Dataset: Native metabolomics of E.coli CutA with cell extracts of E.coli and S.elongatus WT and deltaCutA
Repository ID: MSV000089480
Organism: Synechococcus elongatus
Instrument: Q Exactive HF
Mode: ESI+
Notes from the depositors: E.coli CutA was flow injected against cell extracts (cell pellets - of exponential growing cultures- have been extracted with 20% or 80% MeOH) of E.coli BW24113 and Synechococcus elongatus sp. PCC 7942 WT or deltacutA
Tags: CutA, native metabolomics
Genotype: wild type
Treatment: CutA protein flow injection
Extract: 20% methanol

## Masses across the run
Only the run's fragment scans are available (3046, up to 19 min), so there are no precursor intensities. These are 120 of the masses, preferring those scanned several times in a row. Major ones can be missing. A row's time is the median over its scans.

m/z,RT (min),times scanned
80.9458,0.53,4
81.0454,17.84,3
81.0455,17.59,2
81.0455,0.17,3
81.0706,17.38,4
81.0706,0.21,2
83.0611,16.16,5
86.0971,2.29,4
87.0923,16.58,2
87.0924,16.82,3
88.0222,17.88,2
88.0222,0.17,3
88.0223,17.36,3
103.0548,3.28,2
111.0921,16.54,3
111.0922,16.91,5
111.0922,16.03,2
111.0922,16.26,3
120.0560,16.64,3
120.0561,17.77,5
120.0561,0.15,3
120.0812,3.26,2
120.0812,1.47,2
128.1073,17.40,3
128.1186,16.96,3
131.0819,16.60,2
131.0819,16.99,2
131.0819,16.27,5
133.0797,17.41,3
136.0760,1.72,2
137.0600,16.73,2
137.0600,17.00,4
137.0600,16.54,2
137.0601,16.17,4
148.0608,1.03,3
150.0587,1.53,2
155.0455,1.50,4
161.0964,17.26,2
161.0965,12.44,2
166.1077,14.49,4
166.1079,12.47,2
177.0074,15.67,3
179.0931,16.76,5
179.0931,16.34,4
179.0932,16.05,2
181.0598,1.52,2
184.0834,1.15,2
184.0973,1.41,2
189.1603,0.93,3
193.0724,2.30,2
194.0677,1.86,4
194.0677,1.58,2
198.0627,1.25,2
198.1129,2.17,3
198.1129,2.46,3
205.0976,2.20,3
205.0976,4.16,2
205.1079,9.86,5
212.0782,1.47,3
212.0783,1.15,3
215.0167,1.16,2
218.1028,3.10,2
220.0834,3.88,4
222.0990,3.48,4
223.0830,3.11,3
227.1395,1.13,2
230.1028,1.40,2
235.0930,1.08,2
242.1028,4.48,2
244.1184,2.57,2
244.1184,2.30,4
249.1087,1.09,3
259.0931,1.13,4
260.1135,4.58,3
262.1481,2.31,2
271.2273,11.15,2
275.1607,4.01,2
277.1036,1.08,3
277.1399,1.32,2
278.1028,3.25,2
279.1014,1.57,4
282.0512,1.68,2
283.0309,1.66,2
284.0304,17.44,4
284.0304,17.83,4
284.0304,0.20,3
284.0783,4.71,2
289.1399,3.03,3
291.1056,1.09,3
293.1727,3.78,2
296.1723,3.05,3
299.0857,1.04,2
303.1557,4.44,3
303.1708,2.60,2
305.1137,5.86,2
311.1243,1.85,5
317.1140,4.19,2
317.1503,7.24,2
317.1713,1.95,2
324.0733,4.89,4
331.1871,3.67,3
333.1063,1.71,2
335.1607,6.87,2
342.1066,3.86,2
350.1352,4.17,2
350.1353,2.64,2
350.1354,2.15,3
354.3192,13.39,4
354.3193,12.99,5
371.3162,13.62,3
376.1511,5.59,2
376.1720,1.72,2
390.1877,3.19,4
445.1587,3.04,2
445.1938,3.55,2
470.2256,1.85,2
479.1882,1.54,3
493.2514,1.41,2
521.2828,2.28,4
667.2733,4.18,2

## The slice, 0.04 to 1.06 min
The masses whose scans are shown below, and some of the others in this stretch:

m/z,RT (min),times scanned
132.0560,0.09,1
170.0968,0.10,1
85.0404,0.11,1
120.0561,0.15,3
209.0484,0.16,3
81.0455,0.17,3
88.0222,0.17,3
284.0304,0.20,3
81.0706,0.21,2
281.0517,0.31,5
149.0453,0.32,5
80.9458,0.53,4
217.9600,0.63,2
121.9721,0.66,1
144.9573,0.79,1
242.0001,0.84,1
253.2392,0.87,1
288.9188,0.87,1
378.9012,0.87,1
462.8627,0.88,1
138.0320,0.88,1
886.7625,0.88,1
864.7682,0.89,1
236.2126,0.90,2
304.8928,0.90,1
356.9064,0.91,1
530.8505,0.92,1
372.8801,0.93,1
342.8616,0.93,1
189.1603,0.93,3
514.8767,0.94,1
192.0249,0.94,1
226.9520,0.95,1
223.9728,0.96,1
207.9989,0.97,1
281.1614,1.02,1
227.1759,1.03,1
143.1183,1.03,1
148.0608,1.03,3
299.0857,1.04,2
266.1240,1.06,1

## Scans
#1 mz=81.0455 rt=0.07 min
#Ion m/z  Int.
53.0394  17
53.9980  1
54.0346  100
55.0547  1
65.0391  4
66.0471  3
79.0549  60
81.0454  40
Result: C4H5N2+; most likely C4H4N2 as [M+H]+. No structure assigned. (p = 0.75).
Ranked candidates for C4H4N2 [M+H]+: Pyrazine, c1cnccn1 0.15; Pyrimidine, c1cncnc1 0.15; Pyridazine, c1ccnnc1 0.05; other 0.65
Peaks: 54.0346 C3H4N+ (loss of HCN); 81.0454 precursor

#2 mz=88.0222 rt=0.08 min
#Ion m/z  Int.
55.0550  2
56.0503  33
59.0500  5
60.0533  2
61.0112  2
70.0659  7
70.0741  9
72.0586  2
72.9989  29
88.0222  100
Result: C3H6NS+; most likely C3H5NS as [M+H]+. No structure assigned. (p = 0.78).
Ranked candidates for C3H5NS [M+H]+: Ethyl isothiocyanate, CCN=C=S 0.13; other 0.87
Peaks: 56.0503 C3H6N+ (loss of S); 61.0112 C2H5S+ (loss of HCN); 88.0222 precursor

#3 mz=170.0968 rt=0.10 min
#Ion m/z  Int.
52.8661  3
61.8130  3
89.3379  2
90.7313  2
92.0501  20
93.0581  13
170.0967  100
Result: Ion formula C12H12N+; adduct and structure open. (p = 1.00).
Peaks: 92.0501 C6H6N+ (loss of C6H6); 93.0581 C6H7N+•; 170.0967 precursor

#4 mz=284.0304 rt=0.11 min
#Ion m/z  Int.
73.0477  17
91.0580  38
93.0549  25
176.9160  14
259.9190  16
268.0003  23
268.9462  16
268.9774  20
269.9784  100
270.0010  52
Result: Reads as inorganic or metal-containing ion. A better scan would help confirm this. (p = 0.78)

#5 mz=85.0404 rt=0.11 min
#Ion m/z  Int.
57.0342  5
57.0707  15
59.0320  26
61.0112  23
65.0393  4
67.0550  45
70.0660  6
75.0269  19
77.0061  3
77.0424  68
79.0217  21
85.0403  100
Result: Small ions: 57.0342 C3H5O+.

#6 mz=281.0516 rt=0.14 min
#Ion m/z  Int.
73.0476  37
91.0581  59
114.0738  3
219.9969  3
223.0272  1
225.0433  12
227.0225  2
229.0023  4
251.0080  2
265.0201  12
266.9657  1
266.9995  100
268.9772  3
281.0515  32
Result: Reads as siloxane background ion. (p = 0.95)

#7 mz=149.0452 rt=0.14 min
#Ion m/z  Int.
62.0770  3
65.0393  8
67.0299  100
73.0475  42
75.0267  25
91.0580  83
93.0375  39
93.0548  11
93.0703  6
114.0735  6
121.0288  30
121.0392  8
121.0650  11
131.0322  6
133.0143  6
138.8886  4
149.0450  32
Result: Small ions: 93.0548 C3H9O3+.

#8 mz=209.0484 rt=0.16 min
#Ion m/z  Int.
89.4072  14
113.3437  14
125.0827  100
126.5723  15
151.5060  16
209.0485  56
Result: Reads as siloxane background ion. A better scan would help confirm this. (p = 0.93)

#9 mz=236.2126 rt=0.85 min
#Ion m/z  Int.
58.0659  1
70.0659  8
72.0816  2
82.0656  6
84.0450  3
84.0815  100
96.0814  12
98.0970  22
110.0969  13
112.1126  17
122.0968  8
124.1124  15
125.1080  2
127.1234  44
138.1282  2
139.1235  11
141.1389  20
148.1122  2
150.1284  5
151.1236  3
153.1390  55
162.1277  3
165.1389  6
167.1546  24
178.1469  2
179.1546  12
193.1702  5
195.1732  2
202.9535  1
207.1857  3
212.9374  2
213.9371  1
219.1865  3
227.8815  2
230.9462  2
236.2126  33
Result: Ion formula C14H26N3+; adduct and structure open. (p = 1.00).
Peaks: 70.0659 C4H8N+; 82.0656 C5H8N+; 84.0815 C5H10N+; 96.0814 C6H10N+; 98.0970 C6H12N+; 110.0969 C7H12N+; 112.1126 C7H14N+; 122.0968 C8H12N+; 124.1124 C8H14N+; 127.1234 C7H15N2+; 139.1235 C8H15N2+ (loss of C6H11N); 141.1389 C8H17N2+ (loss of C6H9N); 150.1284 C10H16N+ (loss of C4H10N2); 153.1390 C9H17N2+ (loss of C5H9N); 165.1389 C10H17N2+ (loss of C4H9N); 167.1546 C10H19N2+ (loss of C4H7N); 179.1546 C11H19N2+ (loss of C3H7N); 193.1702 C12H21N2+ (loss of C2H5N); 236.2126 precursor

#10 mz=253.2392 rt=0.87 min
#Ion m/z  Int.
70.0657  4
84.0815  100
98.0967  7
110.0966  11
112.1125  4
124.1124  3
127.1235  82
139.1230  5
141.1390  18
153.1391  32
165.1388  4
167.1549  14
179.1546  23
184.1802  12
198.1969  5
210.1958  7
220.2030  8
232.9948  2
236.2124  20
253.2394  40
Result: Ion formula C14H29N4+; adduct and structure open. (p = 1.00).
Peaks: 84.0815 C5H10N+; 98.0967 C6H12N+; 110.0966 C7H12N+; 127.1235 C7H15N2+; 139.1230 C8H15N2+; 141.1390 C8H17N2+; 153.1391 C9H17N2+; 165.1388 C10H17N2+ (loss of C4H12N2); 167.1549 C10H19N2+ (loss of C4H10N2); 179.1546 C11H19N2+ (loss of C3H10N2); 198.1969 C11H24N3+ (loss of C3H5N); 236.2124 C14H26N3+ (loss of NH3); 253.2394 precursor

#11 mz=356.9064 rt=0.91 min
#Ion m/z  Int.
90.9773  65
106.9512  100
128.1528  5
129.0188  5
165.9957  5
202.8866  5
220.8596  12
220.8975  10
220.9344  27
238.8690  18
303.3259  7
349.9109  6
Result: Reads as inorganic or metal-containing ion. (p = 0.80)

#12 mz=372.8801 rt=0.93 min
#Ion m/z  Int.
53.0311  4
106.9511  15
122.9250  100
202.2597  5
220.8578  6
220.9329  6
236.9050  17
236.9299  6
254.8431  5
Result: Reads as inorganic or metal-containing ion. (p = 0.80)

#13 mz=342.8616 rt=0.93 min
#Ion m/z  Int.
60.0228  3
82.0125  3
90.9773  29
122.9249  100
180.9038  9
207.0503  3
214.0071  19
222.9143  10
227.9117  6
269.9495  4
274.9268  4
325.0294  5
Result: Reads as inorganic or metal-containing ion. (p = 0.80)

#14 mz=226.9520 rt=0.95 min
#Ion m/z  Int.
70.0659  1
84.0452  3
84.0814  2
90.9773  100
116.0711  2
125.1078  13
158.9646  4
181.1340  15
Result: Reads as salt cluster ion. (p = 0.97)

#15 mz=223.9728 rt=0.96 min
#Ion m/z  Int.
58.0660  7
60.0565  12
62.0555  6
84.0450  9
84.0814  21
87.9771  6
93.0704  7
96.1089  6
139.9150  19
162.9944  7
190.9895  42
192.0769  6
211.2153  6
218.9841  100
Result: No confident match or formula.

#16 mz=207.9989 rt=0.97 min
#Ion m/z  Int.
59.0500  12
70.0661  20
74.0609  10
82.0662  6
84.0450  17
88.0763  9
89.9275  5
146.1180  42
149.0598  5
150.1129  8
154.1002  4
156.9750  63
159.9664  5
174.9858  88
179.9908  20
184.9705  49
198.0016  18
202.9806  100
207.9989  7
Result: Tentative composition C5H8KNNaO4+. This ion alone may not settle the call. Much of the strong signal is not assigned to this ion.

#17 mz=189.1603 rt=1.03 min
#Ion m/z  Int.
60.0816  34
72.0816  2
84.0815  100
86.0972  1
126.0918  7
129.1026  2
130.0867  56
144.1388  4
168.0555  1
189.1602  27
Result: Ion formula C9H21N2O2+; adduct and structure open. (p = 1.00). Class: Carboxylic acids and derivatives.
Peaks: 60.0816 C3H10N+; 84.0815 C5H10N+; 126.0918 C7H12NO+; 130.0867 C6H12NO2+ (loss of C3H9N); 189.1602 precursor

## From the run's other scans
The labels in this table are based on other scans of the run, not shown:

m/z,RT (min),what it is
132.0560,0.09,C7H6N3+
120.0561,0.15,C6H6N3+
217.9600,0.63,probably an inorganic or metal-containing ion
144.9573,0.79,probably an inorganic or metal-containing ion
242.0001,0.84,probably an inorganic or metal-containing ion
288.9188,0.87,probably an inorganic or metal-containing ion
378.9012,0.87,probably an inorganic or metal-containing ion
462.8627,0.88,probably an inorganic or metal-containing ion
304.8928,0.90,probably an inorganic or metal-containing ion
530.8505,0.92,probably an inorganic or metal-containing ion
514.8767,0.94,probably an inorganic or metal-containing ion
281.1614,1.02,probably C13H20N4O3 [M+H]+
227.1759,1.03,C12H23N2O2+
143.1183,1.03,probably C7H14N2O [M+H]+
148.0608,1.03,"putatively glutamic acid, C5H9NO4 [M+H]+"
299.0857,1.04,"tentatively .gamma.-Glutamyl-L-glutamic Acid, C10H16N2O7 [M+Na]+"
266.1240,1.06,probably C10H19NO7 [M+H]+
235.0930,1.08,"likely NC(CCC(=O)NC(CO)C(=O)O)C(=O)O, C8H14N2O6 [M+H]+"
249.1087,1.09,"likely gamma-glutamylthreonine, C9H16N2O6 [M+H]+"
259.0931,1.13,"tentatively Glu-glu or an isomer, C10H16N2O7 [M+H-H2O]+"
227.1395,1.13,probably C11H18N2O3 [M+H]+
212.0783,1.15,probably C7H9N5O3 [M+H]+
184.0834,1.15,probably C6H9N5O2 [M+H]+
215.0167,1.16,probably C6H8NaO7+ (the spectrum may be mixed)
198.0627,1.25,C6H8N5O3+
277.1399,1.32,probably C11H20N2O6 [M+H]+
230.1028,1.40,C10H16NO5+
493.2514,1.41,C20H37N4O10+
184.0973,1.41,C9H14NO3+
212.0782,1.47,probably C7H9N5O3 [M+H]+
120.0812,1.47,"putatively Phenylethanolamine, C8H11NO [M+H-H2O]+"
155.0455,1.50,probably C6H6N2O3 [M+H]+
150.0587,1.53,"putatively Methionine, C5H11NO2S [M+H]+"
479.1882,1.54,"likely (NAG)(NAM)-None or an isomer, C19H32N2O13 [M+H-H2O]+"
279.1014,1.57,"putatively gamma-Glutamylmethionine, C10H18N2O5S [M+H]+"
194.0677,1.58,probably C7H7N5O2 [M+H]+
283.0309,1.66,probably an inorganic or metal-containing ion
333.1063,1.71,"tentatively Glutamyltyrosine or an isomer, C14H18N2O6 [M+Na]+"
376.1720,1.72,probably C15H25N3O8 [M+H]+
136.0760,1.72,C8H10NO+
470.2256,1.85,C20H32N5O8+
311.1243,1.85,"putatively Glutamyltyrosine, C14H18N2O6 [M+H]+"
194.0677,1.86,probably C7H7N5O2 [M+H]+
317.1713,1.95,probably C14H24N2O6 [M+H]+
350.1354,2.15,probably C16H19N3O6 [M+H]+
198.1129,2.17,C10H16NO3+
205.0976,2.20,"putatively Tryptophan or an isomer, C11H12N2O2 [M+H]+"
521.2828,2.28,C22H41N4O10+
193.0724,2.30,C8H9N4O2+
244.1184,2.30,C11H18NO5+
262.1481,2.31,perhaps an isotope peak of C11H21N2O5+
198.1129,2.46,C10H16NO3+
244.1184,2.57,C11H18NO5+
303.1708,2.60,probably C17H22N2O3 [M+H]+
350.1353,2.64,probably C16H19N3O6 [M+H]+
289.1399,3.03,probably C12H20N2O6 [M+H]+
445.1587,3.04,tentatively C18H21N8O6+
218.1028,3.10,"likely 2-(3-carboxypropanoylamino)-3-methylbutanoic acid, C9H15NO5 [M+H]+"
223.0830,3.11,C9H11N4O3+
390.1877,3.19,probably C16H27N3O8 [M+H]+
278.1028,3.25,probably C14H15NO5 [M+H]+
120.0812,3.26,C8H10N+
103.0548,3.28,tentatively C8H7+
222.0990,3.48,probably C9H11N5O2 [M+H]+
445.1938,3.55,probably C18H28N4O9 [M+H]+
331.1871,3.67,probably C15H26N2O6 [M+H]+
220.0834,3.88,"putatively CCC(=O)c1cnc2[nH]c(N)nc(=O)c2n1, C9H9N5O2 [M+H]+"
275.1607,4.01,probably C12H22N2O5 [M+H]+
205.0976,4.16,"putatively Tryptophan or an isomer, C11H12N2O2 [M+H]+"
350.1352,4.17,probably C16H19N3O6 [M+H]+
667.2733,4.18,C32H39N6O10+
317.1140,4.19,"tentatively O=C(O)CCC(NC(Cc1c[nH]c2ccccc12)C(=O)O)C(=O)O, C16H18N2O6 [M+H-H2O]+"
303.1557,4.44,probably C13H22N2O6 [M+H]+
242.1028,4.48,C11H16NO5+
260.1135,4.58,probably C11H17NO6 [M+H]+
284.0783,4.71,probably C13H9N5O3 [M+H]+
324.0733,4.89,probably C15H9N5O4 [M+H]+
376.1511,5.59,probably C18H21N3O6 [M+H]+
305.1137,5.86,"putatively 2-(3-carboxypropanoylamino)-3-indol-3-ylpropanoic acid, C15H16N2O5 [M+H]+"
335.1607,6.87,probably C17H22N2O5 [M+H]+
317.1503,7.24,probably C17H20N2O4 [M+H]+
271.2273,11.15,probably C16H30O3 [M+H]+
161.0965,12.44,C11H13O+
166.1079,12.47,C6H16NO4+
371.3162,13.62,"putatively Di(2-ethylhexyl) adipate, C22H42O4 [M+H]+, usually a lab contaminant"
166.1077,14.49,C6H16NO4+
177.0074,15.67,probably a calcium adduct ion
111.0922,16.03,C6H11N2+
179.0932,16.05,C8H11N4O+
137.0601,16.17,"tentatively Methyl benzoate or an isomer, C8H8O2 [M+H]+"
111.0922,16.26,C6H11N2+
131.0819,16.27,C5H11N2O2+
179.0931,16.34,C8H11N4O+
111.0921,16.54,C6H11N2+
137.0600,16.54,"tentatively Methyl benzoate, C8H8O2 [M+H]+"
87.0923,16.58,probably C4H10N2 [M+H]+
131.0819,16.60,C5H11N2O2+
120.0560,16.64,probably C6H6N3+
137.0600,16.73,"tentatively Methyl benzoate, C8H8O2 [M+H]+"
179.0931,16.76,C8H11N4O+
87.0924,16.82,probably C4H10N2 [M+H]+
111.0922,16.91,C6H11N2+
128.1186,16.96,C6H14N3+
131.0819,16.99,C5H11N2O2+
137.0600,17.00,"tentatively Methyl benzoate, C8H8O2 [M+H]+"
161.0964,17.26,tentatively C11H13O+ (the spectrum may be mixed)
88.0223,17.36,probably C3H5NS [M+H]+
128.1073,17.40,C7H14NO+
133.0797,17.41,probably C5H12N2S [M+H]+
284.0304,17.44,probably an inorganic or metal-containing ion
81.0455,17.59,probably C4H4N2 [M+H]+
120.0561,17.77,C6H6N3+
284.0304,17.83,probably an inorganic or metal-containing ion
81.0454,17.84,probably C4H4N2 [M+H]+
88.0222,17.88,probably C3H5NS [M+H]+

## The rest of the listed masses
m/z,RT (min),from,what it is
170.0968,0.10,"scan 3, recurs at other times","C12H12N+ (perhaps background, or a peak's tail)"
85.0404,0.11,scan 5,unassigned
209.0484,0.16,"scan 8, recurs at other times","probably a siloxane background ion (perhaps background, or a peak's tail)"
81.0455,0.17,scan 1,probably C4H4N2 [M+H]+
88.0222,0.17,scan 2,probably C3H5NS [M+H]+
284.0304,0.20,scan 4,probably an inorganic or metal-containing ion
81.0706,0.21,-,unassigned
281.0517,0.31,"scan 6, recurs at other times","probably a siloxane background ion (perhaps background, or a peak's tail)"
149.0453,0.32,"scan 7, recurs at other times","unassigned (perhaps background, or a peak's tail)"
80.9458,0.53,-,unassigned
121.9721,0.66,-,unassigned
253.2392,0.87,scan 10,C14H29N4+
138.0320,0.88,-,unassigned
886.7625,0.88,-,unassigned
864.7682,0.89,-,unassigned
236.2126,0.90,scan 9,C14H26N3+
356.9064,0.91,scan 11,probably an inorganic or metal-containing ion
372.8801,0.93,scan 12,probably an inorganic or metal-containing ion
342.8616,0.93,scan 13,probably an inorganic or metal-containing ion
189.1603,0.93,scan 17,C9H21N2O2+
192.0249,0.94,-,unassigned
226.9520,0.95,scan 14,probably a salt cluster ion
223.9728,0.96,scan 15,unassigned
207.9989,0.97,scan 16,tentatively C5H8KNNaO4+ (the spectrum may be mixed)
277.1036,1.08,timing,probably [M+H]+ of the molecule that gives 299.0857 (tentatively .gamma.-Glutamyl-L-glutamic Acid)
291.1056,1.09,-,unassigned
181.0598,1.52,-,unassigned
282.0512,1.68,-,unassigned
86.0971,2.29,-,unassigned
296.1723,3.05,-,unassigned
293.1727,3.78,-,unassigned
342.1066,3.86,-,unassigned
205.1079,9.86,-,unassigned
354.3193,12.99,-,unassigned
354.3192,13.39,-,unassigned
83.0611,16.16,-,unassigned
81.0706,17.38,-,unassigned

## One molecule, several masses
- At 1.04 min, 2 masses probably come from one molecule, tentatively .gamma.-Glutamyl-L-glutamic Acid (C10H16N2O7): 299.0857 [M+Na]+ and 277.1036 [M+H]+.